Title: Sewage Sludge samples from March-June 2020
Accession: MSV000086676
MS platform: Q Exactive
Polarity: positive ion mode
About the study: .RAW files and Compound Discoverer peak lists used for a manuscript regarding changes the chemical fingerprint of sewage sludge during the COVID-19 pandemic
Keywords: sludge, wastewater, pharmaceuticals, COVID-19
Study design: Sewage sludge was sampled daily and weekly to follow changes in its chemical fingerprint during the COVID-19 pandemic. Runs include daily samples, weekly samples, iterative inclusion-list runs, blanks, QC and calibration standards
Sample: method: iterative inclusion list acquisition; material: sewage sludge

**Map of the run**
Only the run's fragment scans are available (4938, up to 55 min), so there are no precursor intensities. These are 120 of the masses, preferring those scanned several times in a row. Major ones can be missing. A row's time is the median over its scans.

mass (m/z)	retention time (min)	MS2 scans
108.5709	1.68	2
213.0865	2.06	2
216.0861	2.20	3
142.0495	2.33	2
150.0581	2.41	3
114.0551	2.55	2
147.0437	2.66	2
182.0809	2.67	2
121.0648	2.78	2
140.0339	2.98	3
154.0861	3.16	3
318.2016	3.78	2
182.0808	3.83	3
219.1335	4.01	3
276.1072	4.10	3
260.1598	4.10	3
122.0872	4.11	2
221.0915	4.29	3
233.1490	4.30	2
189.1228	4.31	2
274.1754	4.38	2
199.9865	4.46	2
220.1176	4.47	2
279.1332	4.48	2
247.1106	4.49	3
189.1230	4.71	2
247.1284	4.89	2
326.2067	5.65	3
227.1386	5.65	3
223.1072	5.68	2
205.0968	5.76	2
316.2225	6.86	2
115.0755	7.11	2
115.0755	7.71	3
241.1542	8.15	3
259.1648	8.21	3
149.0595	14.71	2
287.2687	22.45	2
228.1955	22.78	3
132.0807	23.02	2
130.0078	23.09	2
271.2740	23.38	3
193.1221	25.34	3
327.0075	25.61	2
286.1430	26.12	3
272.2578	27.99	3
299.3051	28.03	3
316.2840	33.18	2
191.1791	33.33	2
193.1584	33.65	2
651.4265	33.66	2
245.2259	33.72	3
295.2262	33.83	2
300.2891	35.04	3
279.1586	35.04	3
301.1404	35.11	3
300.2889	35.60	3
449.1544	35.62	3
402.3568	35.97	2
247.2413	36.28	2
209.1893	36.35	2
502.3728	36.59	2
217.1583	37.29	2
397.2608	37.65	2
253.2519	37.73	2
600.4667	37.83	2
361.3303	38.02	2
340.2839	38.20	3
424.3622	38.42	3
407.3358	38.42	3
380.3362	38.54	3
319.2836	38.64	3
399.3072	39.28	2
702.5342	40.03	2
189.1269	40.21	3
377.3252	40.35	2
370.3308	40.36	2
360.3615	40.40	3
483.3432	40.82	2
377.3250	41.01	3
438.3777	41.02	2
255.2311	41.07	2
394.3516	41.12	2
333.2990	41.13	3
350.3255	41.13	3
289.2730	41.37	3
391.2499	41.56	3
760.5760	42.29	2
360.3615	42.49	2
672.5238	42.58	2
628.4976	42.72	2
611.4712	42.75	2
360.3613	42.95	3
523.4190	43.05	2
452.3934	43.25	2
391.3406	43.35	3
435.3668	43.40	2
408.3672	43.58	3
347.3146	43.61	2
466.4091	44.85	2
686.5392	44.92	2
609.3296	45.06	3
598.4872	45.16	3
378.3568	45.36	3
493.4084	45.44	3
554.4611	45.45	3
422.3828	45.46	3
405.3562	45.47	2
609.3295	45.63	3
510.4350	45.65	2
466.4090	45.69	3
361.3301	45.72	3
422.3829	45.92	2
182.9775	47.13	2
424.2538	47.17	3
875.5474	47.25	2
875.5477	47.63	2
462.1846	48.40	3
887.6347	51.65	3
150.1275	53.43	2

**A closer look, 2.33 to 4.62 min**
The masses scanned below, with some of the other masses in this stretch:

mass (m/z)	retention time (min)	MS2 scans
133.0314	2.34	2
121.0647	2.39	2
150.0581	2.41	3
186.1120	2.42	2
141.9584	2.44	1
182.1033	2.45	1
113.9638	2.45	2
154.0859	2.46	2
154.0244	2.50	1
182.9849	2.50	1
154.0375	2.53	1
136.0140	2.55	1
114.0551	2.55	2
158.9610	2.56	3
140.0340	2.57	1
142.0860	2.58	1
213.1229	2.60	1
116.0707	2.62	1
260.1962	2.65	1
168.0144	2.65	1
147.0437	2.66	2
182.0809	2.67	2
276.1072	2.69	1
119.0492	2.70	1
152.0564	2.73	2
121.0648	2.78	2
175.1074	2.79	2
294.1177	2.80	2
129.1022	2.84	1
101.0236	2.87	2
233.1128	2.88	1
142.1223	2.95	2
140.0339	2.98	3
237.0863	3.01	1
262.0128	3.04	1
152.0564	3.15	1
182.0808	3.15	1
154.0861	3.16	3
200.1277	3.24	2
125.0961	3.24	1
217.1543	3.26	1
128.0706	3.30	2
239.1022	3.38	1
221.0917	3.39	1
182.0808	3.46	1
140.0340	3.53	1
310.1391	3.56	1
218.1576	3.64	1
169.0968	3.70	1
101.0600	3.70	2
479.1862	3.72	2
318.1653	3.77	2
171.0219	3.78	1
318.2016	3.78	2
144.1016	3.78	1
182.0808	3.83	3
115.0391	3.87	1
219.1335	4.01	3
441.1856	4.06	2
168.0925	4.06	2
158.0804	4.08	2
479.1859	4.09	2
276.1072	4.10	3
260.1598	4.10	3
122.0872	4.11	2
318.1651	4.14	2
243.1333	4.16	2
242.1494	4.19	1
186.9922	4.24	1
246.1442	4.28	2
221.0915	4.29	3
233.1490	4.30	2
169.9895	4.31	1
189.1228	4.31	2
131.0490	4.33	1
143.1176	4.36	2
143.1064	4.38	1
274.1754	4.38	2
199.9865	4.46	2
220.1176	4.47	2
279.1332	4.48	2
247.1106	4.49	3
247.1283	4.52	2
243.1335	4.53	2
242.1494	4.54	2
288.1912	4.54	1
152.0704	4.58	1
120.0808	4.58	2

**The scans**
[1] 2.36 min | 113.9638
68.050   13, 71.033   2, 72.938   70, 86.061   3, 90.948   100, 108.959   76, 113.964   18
Likely iron adduct ion: FeC2H4NO+.

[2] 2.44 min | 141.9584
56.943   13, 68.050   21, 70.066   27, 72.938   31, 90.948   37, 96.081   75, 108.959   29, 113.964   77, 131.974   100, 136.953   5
Likely inorganic or metal-containing ion.

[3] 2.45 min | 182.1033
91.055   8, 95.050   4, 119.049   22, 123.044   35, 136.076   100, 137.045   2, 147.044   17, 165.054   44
By mass alone: 136.076 C8H10NO+, 123.044 C7H7O2+. Often a marker: 136.076 (tyrosine immonium); isomers are possible.

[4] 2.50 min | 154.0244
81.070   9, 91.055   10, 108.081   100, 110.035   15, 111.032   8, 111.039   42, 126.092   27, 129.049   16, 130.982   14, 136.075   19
Best ion formula, uncertain: C5H4N3O3+. The call may need more than this one scan.

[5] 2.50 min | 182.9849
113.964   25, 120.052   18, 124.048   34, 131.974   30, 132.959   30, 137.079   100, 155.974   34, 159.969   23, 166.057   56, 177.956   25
Likely inorganic or metal-containing ion. This scan alone may not settle the call.

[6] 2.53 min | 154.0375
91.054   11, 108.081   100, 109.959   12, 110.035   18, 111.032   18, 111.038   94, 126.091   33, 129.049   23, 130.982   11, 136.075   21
Mass differences fit HNCO to 111.032. By mass alone: 110.035 C4H4N3O+, 91.054 C7H7+.

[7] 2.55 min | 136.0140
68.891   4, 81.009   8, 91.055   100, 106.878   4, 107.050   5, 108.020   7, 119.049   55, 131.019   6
Best ion formula, uncertain: C5H2N3O2+. This ion alone may not settle the call. Much of the strong signal is not assigned to this ion.

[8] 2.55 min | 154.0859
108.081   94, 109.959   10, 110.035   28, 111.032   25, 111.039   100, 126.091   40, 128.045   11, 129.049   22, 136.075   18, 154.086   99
Composition C8H12NO2+; not identified further.
Peaks: 108.081: C7H10N+ loss of CH2O2 | 111.032: C5H5NO2+• | 126.091: C7H12NO+ loss of CO | 136.075: C8H10NO+ loss of H2O | 154.086: C8H12NO2+ precursor

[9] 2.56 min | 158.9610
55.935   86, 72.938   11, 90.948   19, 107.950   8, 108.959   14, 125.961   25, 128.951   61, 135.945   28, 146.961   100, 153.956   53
Likely inorganic or metal-containing ion.

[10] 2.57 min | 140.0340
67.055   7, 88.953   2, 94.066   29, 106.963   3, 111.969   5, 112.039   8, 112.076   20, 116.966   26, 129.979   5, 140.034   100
Best ion formula, uncertain: C6H6NO3+. The call may need more than this one scan.

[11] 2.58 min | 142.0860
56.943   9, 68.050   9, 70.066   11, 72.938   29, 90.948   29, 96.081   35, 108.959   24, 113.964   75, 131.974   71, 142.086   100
Best ion formula, uncertain: C7H12NO2+. Much of the strong signal is not assigned to this ion.

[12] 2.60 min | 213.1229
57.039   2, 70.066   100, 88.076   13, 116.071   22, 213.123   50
[M+H]+ of C10H16N2O3; a weak lead is Pro-Pro, O=C(O)C1CCCN1C(=O)C1CCCN1 or something close to it. Class: Carboxylic acids and derivatives.
Peaks: 70.066: C4H8N+ loss of C6H9NO3 | 88.076: C4H10NO+ loss of C6H7NO2 | 116.071: C5H10NO2+ loss of C5H7NO | 213.123: C10H17N2O3+ precursor

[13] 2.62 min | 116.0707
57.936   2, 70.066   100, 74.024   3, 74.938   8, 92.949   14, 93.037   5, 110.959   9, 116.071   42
Likely Proline, O=C(O)C1CCCN1 or a close isomer (C5H9NO2, [M+H]+). Class: Carboxylic acids and derivatives.
Ranked candidates for C5H9NO2 [M+H]+: Proline, O=C(O)C1CCCN1, p=0.48 | something else, p=0.52
Peaks: 70.066: C4H8N+ loss of CH2O2 | 116.071: C5H10NO2+ precursor

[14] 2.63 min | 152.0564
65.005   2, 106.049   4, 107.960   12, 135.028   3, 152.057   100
Composition C5H6N5O+; not identified further. This scan alone may not settle the call.

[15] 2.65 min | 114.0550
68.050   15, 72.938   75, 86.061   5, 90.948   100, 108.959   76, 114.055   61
Best ion formula, uncertain: C5H8NO2+. This scan alone may not settle the call. Much of the strong signal is not assigned to this ion.

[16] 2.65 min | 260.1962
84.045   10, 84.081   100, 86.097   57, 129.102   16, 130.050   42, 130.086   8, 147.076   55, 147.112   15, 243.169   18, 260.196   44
Likely formula C12H25N3O3 ([M+H]+, ion C12H26N3O3+). Class: Carboxylic acids and derivatives.
Ranked candidates for C12H25N3O3 [M+H]+: Lysyl-Isoleucine, CCC(C)C(NC(=O)C(N)CCCCN)C(=O)O, p=0.09 | isoleucyl-lysine, CCC(C)C(N)C(=O)NC(CCCCN)C(=O)O, p=0.05 | H-Lys-Leu-OH, CC(C)CC(NC(=O)C(N)CCCCN)C(=O)O, p=0.05 | 6-amino-2-(2-aminohexanoylamino)hexanoic acid, CCCCC(N)C(=O)NC(CCCCN)C(=O)O, p=0.03 | something else, p=0.78
Peaks: 84.045: C4H6NO+ loss of C8H20N2O2 | 84.081: C5H10N+ loss of C7H16N2O3 | 86.097: C5H12N+ loss of C7H14N2O3 | 129.102: C6H13N2O+ loss of C6H13NO2 | 130.050: C5H8NO3+ loss of C7H18N2 | 130.086: C6H12NO2+ loss of C6H14N2O | 147.076: C5H11N2O3+ loss of C7H15N | 147.112: C6H15N2O2+ loss of C6H11NO | 260.196: C12H26N3O3+ precursor

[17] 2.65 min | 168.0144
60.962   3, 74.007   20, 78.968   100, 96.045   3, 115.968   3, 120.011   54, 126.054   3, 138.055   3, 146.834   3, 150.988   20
[M+H]+ of C4H9NO2S2, probably S-Methylthiocysteine, CSSCC(N)C(=O)O. Class: Carboxylic acids and derivatives.
Ranked candidates for C4H9NO2S2 [M+H]+: S-Methylthiocysteine, CSSCC(N)C(=O)O, p=0.74 | something else, p=0.26
Peaks: 74.007: C2H4NS+ loss of C2H6O2S | 78.968: CH3S2+ loss of C3H7NO2 | 120.011: C3H6NO2S+ loss of CH4S | 150.988: C4H7O2S2+ loss of NH3

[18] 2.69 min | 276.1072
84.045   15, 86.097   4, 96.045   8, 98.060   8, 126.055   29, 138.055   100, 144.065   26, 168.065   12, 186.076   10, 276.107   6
Likely N-Acetylmuramic Acid, CC(=O)NC1C(O)OC(CO)C(O)C1OC(C)C(=O)O or a close isomer (C11H19NO8, [M+H-H2O]+). Class: Organooxygen compounds.
Ranked candidates: N-Acetylmuramic Acid, CC(=O)NC1C(O)OC(CO)C(O)C1OC(C)C(=O)O as [M+H-H2O]+, p=0.46 | CC(O)=NC1C2OCC(O2)C(O)C1OC(C)C(=O)O as [M+H]+, p=0.13 | something else, p=0.41
Peaks: 84.045: C4H6NO+ loss of C7H12O6 | 86.097: C5H12N+ loss of C6H6O7 | 96.045: C5H6NO+ loss of C6H12O6 | 98.060: C5H8NO+ loss of C6H10O6 | 126.055: C6H8NO2+ loss of C5H10O5 | 138.055: C7H8NO2+ loss of C4H10O5 | 144.065: C6H10NO3+ loss of C5H8O4 | 168.065: C8H10NO3+ loss of C3H8O4 | 186.076: C8H12NO4+ loss of C3H6O3 | 276.107: C11H18NO7+ precursor

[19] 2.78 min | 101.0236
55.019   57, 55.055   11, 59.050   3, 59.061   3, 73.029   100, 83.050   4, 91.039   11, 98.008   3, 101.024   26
Composition C4H5O3+; not identified further.
Peaks: 55.019: C3H3O+ loss of CH2O2 | 73.029: C3H5O2+ loss of CO | 101.024: C4H5O3+ precursor

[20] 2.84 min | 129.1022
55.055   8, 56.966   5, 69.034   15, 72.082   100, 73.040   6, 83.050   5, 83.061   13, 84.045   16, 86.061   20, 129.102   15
Composition C6H13N2O+; not identified further. Class: Carboxylic acids and derivatives. May be an in-source fragment.
Peaks: 55.055: C4H7+ loss of C2H6N2O | 69.034: C4H5O+ loss of C2H8N2 | 72.082: C4H10N+ loss of C2H3NO | 73.040: C2H5N2O+ loss of C4H8 | 83.050: C5H7O+ loss of CH6N2 | 83.061: C4H7N2+ loss of C2H6O | 84.045: C4H6NO+ loss of C2H7N | 86.061: C4H8NO+ loss of C2H5N | 129.102: C6H13N2O+ precursor

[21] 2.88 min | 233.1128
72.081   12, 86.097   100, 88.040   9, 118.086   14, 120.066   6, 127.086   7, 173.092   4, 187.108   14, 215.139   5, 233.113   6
Likely formula C9H16N2O5 ([M+H]+, ion C9H17N2O5+). Class: Carboxylic acids and derivatives.
Ranked candidates for C9H16N2O5 [M+H]+: Aspartyl-Valine, CC(C)C(NC(=O)C(N)CC(=O)O)C(=O)O, p=0.18 | something else, p=0.82
Peaks: 72.081: C4H10N+ loss of C5H7NO5 | 86.097: C5H12N+ loss of C4H5NO5 | 88.040: C3H6NO2+ loss of C6H11NO3 | 118.086: C5H12NO2+ loss of C4H5NO3 | 120.066: C4H10NO3+ loss of C5H7NO2 | 127.086: C6H11N2O+ loss of C3H6O4 | 173.092: C7H13N2O3+ loss of C2H4O2 | 187.108: C8H15N2O3+ loss of CH2O2 | 233.113: C9H17N2O5+ precursor

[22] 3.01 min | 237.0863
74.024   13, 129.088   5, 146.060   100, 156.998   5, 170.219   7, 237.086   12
Likely formula C11H12N2O4 ([M+H]+, ion C11H13N2O4+).
Ranked candidates for C11H12N2O4 [M+H]+: Formylkynurenine, NC(CC(=O)c1ccccc1NC=O)C(=O)O, p=0.44 | 2-amino-3-[(3S)-3-hydroperoxyindol-3-yl]propanoic acid, NC(CC1(OO)C=Nc2ccccc21)C(=O)O, p=0.12 | 3-(3-hydroxy-2-oxo-2,3-dihydro-1H-indol-3-yl)-alanine, NC(CC1(O)C(=O)Nc2ccccc21)C(=O)O, p=0.08 | something else, p=0.36
Peaks: 74.024: C2H4NO2+ loss of C9H9NO2 | 146.060: C9H8NO+ loss of C2H5NO3 | 237.086: C11H13N2O4+ precursor

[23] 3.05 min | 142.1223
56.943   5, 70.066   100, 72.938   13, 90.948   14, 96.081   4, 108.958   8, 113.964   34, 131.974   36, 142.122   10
Composition C8H16NO+; not identified further.
Peaks: 70.066: C4H8N+ loss of C4H8O | 142.122: C8H16NO+ precursor

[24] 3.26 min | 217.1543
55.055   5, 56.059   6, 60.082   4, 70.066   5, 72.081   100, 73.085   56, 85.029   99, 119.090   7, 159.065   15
Likely formula C10H20N2O3 ([M+H]+, ion C10H21N2O3+). Class: Carboxylic acids and derivatives.
Ranked candidates for C10H20N2O3 [M+H]+: Valylvaline, CC(C)C(N)C(=O)NC(C(=O)O)C(C)C, p=0.21 | 2-(2-aminopentanoylamino)-3-methylbutanoic acid, CCCC(N)C(=O)NC(C(=O)O)C(C)C, p=0.03 | something else, p=0.76
Peaks: 55.055: C4H7+ loss of C6H14N2O3 | 60.082: C3H10N+ loss of C7H11NO3 | 70.066: C4H8N+ loss of C6H13NO3 | 72.081: C4H10N+ loss of C6H11NO3 | 85.029: C4H5O2+ loss of C6H16N2O

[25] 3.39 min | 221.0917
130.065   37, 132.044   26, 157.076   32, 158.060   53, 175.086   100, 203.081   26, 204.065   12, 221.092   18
Likely formula C11H12N2O3 ([M+H]+, ion C11H13N2O3+). Class: Indoles and derivatives.
Ranked candidates for C11H12N2O3 [M+H]+: Oxindolylalanine, NC(CC1C(=O)Nc2ccccc21)C(=O)O, p=0.57 | O=C(O)C1CC2c3ccccc3NOC2N1, p=0.04 | 2-(3-amino-2-oxo-3,4-dihydro-1H-quinolin-4-yl)acetic acid, NC1C(=O)Nc2ccccc2C1CC(=O)O, p=0.04 | O=C(O)C1CC2(O)c3ccccc3NC2N1, p=0.03 | something else, p=0.32
Peaks: 130.065: C9H8N+ loss of C2H5NO3 | 132.044: C8H6NO+ loss of C3H7NO2 | 157.076: C10H9N2+ loss of CH2O2 + H2O | 158.060: C10H8NO+ loss of CH5NO2 | 203.081: C11H11N2O2+ loss of H2O | 204.065: C11H10NO3+ loss of NH3 | 221.092: C11H13N2O3+ precursor

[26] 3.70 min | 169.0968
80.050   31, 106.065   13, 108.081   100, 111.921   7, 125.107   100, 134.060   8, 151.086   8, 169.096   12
Composition C8H13N2O2+; not identified further.
Peaks: 80.050: C5H6N+ loss of C3H7NO2 | 106.065: C7H8N+ loss of CH5NO2 | 108.081: C7H10N+ loss of CH3NO2 | 125.107: C7H13N2+ loss of CO2 | 134.060: C8H8NO+ loss of H2O + NH3 | 151.086: C8H11N2O+ loss of H2O | 169.096: C8H13N2O2+ precursor

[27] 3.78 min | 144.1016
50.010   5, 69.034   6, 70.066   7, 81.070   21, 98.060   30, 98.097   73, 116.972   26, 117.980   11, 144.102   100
Composition C7H14NO2+; not identified further. Class: Carboxylic acids and derivatives.
Peaks: 69.034: C4H5O+ loss of C3H9NO | 70.066: C4H8N+ loss of C3H6O2 | 81.070: C6H9+ loss of CH5NO2 | 98.060: C5H8NO+ loss of C2H6O | 98.097: C6H12N+ loss of CH2O2 | 144.102: C7H14NO2+ precursor

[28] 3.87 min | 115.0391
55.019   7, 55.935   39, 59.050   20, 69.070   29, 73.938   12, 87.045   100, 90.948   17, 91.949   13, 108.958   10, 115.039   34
Composition C5H7O3+; not identified further. May be an in-source fragment.
Peaks: 55.019: C3H3O+ loss of C2H4O2 | 59.050: C3H7O+ loss of C2O2 | 87.045: C4H7O2+ loss of CO | 115.039: C5H7O3+ precursor

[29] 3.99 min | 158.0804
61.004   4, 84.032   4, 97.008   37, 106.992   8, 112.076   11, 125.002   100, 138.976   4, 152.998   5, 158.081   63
Mass differences fit CH2O2 to 112.076. By mass alone: 112.076 C6H10NO+.

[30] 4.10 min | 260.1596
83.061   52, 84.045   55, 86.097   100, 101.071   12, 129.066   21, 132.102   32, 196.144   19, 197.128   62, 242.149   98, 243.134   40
Likely formula C11H21N3O4 ([M+H]+, ion C11H22N3O4+). Class: Carboxylic acids and derivatives.
Ranked candidates for C11H21N3O4 [M+H]+: Gln-Ile, CCC(C)C(NC(=O)C(N)CCC(N)=O)C(=O)O, p=0.10 | Gln-Leu, CC(C)CC(NC(=O)C(N)CCC(N)=O)C(=O)O, p=0.06 | something else, p=0.84
Peaks: 83.061: C4H7N2+ loss of C7H15NO4 | 84.045: C4H6NO+ loss of C7H16N2O3 | 86.097: C5H12N+ loss of C6H10N2O4 | 101.071: C4H9N2O+ loss of C7H13NO3 | 129.066: C5H9N2O2+ loss of C6H13NO2 | 132.102: C6H14NO2+ loss of C5H8N2O2 | 196.144: C10H18N3O+ loss of CH2O2 + H2O | 197.128: C10H17N2O2+ loss of CH5NO2 | 243.134: C11H19N2O4+ loss of NH3

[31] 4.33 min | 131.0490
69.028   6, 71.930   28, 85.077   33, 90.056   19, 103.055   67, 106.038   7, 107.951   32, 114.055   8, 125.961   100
Tentatively Cinnamic acid, O=C(O)C=Cc1ccccc1 (C9H8O2, [M+H-H2O]+). Much of the strong signal is not assigned to this ion.

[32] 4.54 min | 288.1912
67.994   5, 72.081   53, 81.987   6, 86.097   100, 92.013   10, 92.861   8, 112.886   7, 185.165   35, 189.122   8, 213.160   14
[M+H]+ of C13H25N3O4; a weak lead is Ile-Val-Gly, CCC(C)C(N)C(=O)NC(C(=O)NCC(=O)O)C(C)C or something close to it. Class: Polypeptides.
Ranked candidates for C13H25N3O4 [M+H]+: Ile-Val-Gly, CCC(C)C(N)C(=O)NC(C(=O)NCC(=O)O)C(C)C, p=0.43 | Val-Ile-Gly, CCC(C)C(NC(=O)C(N)C(C)C)C(=O)NCC(=O)O, p=0.04 | something else, p=0.53
Peaks: 72.081: C4H10N+ | 86.097: C5H12N+ | 185.165: C10H21N2O+ loss of C3H5NO3 | 213.160: C11H21N2O2+ loss of C2H5NO2

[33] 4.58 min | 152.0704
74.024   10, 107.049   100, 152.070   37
Composition C8H10NO2+; not identified further. May be an in-source fragment.
Peaks: 74.024: C2H4NO2+ loss of C6H6 | 107.049: C7H7O+ loss of CH3NO | 152.070: C8H10NO2+ precursor

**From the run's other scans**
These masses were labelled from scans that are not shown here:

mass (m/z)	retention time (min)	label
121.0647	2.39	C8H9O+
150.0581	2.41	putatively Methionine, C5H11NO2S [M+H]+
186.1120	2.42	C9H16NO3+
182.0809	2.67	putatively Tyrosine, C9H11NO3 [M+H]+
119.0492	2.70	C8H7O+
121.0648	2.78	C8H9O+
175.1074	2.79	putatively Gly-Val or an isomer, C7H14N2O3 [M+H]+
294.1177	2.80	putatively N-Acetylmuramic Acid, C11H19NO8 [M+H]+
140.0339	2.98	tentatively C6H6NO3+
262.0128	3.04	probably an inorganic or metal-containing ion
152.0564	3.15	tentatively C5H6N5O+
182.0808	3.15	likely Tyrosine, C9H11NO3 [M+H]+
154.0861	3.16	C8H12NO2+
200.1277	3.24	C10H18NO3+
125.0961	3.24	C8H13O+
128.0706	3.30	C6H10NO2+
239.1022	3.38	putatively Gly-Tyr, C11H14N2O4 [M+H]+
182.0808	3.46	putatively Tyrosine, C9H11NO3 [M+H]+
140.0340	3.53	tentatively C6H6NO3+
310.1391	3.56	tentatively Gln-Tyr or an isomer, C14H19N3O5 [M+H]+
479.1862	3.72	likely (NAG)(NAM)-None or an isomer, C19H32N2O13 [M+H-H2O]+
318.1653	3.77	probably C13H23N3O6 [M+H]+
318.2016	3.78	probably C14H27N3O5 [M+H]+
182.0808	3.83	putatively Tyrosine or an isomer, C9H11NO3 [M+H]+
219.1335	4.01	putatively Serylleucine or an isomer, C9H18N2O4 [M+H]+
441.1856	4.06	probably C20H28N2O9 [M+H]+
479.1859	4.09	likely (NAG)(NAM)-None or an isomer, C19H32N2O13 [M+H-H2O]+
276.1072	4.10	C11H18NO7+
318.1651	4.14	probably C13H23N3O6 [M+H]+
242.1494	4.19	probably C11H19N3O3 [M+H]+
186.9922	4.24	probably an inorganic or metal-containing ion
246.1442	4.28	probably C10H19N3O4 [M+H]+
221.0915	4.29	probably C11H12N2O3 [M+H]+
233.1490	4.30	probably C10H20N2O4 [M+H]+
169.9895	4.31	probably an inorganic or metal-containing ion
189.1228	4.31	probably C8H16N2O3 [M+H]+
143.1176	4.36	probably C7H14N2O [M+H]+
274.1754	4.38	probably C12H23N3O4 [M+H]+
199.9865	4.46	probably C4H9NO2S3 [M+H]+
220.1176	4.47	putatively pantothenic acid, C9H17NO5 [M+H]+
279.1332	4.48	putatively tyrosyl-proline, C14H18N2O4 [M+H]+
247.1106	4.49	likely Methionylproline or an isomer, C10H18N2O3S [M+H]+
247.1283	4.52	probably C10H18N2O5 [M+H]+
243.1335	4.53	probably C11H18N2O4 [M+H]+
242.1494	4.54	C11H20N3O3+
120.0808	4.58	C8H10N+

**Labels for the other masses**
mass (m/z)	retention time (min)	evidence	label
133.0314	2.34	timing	probably [M+H-NH3]+ of the molecule that gives 150.0581 (putatively Methionine)
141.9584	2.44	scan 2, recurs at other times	probably an inorganic or metal-containing ion (perhaps background, or a peak's tail)
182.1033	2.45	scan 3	unknown
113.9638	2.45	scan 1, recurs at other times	probably an iron adduct ion (perhaps background, or a peak's tail)
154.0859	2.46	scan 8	C8H12NO2+
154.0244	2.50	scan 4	tentatively C5H4N3O3+
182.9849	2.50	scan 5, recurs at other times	probably an inorganic or metal-containing ion (perhaps background, or a peak's tail)
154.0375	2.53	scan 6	unknown
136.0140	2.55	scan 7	tentatively C5H2N3O2+ (the spectrum may be mixed)
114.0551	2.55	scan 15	tentatively C5H8NO2+ (the spectrum may be mixed)
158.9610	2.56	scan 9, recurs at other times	probably an inorganic or metal-containing ion (perhaps background, or a peak's tail)
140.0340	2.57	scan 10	tentatively C6H6NO3+
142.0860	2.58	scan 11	tentatively C7H12NO2+ (the spectrum may be mixed)
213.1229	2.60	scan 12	tentatively Pro-Pro or an isomer, C10H16N2O3 [M+H]+
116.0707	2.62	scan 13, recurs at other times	likely Proline or an isomer, C5H9NO2 [M+H]+ (perhaps background, or a peak's tail)
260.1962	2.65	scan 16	probably C12H25N3O3 [M+H]+
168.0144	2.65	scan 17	likely S-Methylthiocysteine, C4H9NO2S2 [M+H]+
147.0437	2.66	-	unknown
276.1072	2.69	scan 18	likely N-Acetylmuramic Acid or an isomer, C11H19NO8 [M+H-H2O]+
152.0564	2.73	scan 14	probably C5H6N5O+
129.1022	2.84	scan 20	C6H13N2O+
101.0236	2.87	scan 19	C4H5O3+
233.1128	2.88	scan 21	probably C9H16N2O5 [M+H]+
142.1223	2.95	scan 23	C8H16NO+
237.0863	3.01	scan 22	probably C11H12N2O4 [M+H]+
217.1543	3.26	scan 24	probably C10H20N2O3 [M+H]+
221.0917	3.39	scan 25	probably C11H12N2O3 [M+H]+
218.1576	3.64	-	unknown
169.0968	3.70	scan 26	C8H13N2O2+
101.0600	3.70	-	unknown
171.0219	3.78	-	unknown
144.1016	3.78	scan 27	C7H14NO2+
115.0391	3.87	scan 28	C5H7O3+
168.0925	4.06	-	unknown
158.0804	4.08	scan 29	unknown
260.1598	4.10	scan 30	probably C11H21N3O4 [M+H]+
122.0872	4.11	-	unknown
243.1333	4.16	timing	probably [M+H-NH3]+ of the molecule that gives 260.1598 (C11H21N3O4)
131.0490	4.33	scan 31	tentatively Cinnamic acid, C9H8O2 [M+H-H2O]+ (the spectrum may be mixed)
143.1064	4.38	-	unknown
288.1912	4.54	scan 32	tentatively Ile-Val-Gly or an isomer, C13H25N3O4 [M+H]+
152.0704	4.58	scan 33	C8H10NO2+

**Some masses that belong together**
- At 2.41 min, 2 masses probably come from one molecule, putatively Methionine (C5H11NO2S): 150.0581 [M+H]+ and 133.0314 [M+H-NH3]+.
- At 4.10 min, 2 masses probably come from one molecule, C11H21N3O4: 260.1598 [M+H]+ and 243.1333 [M+H-NH3]+.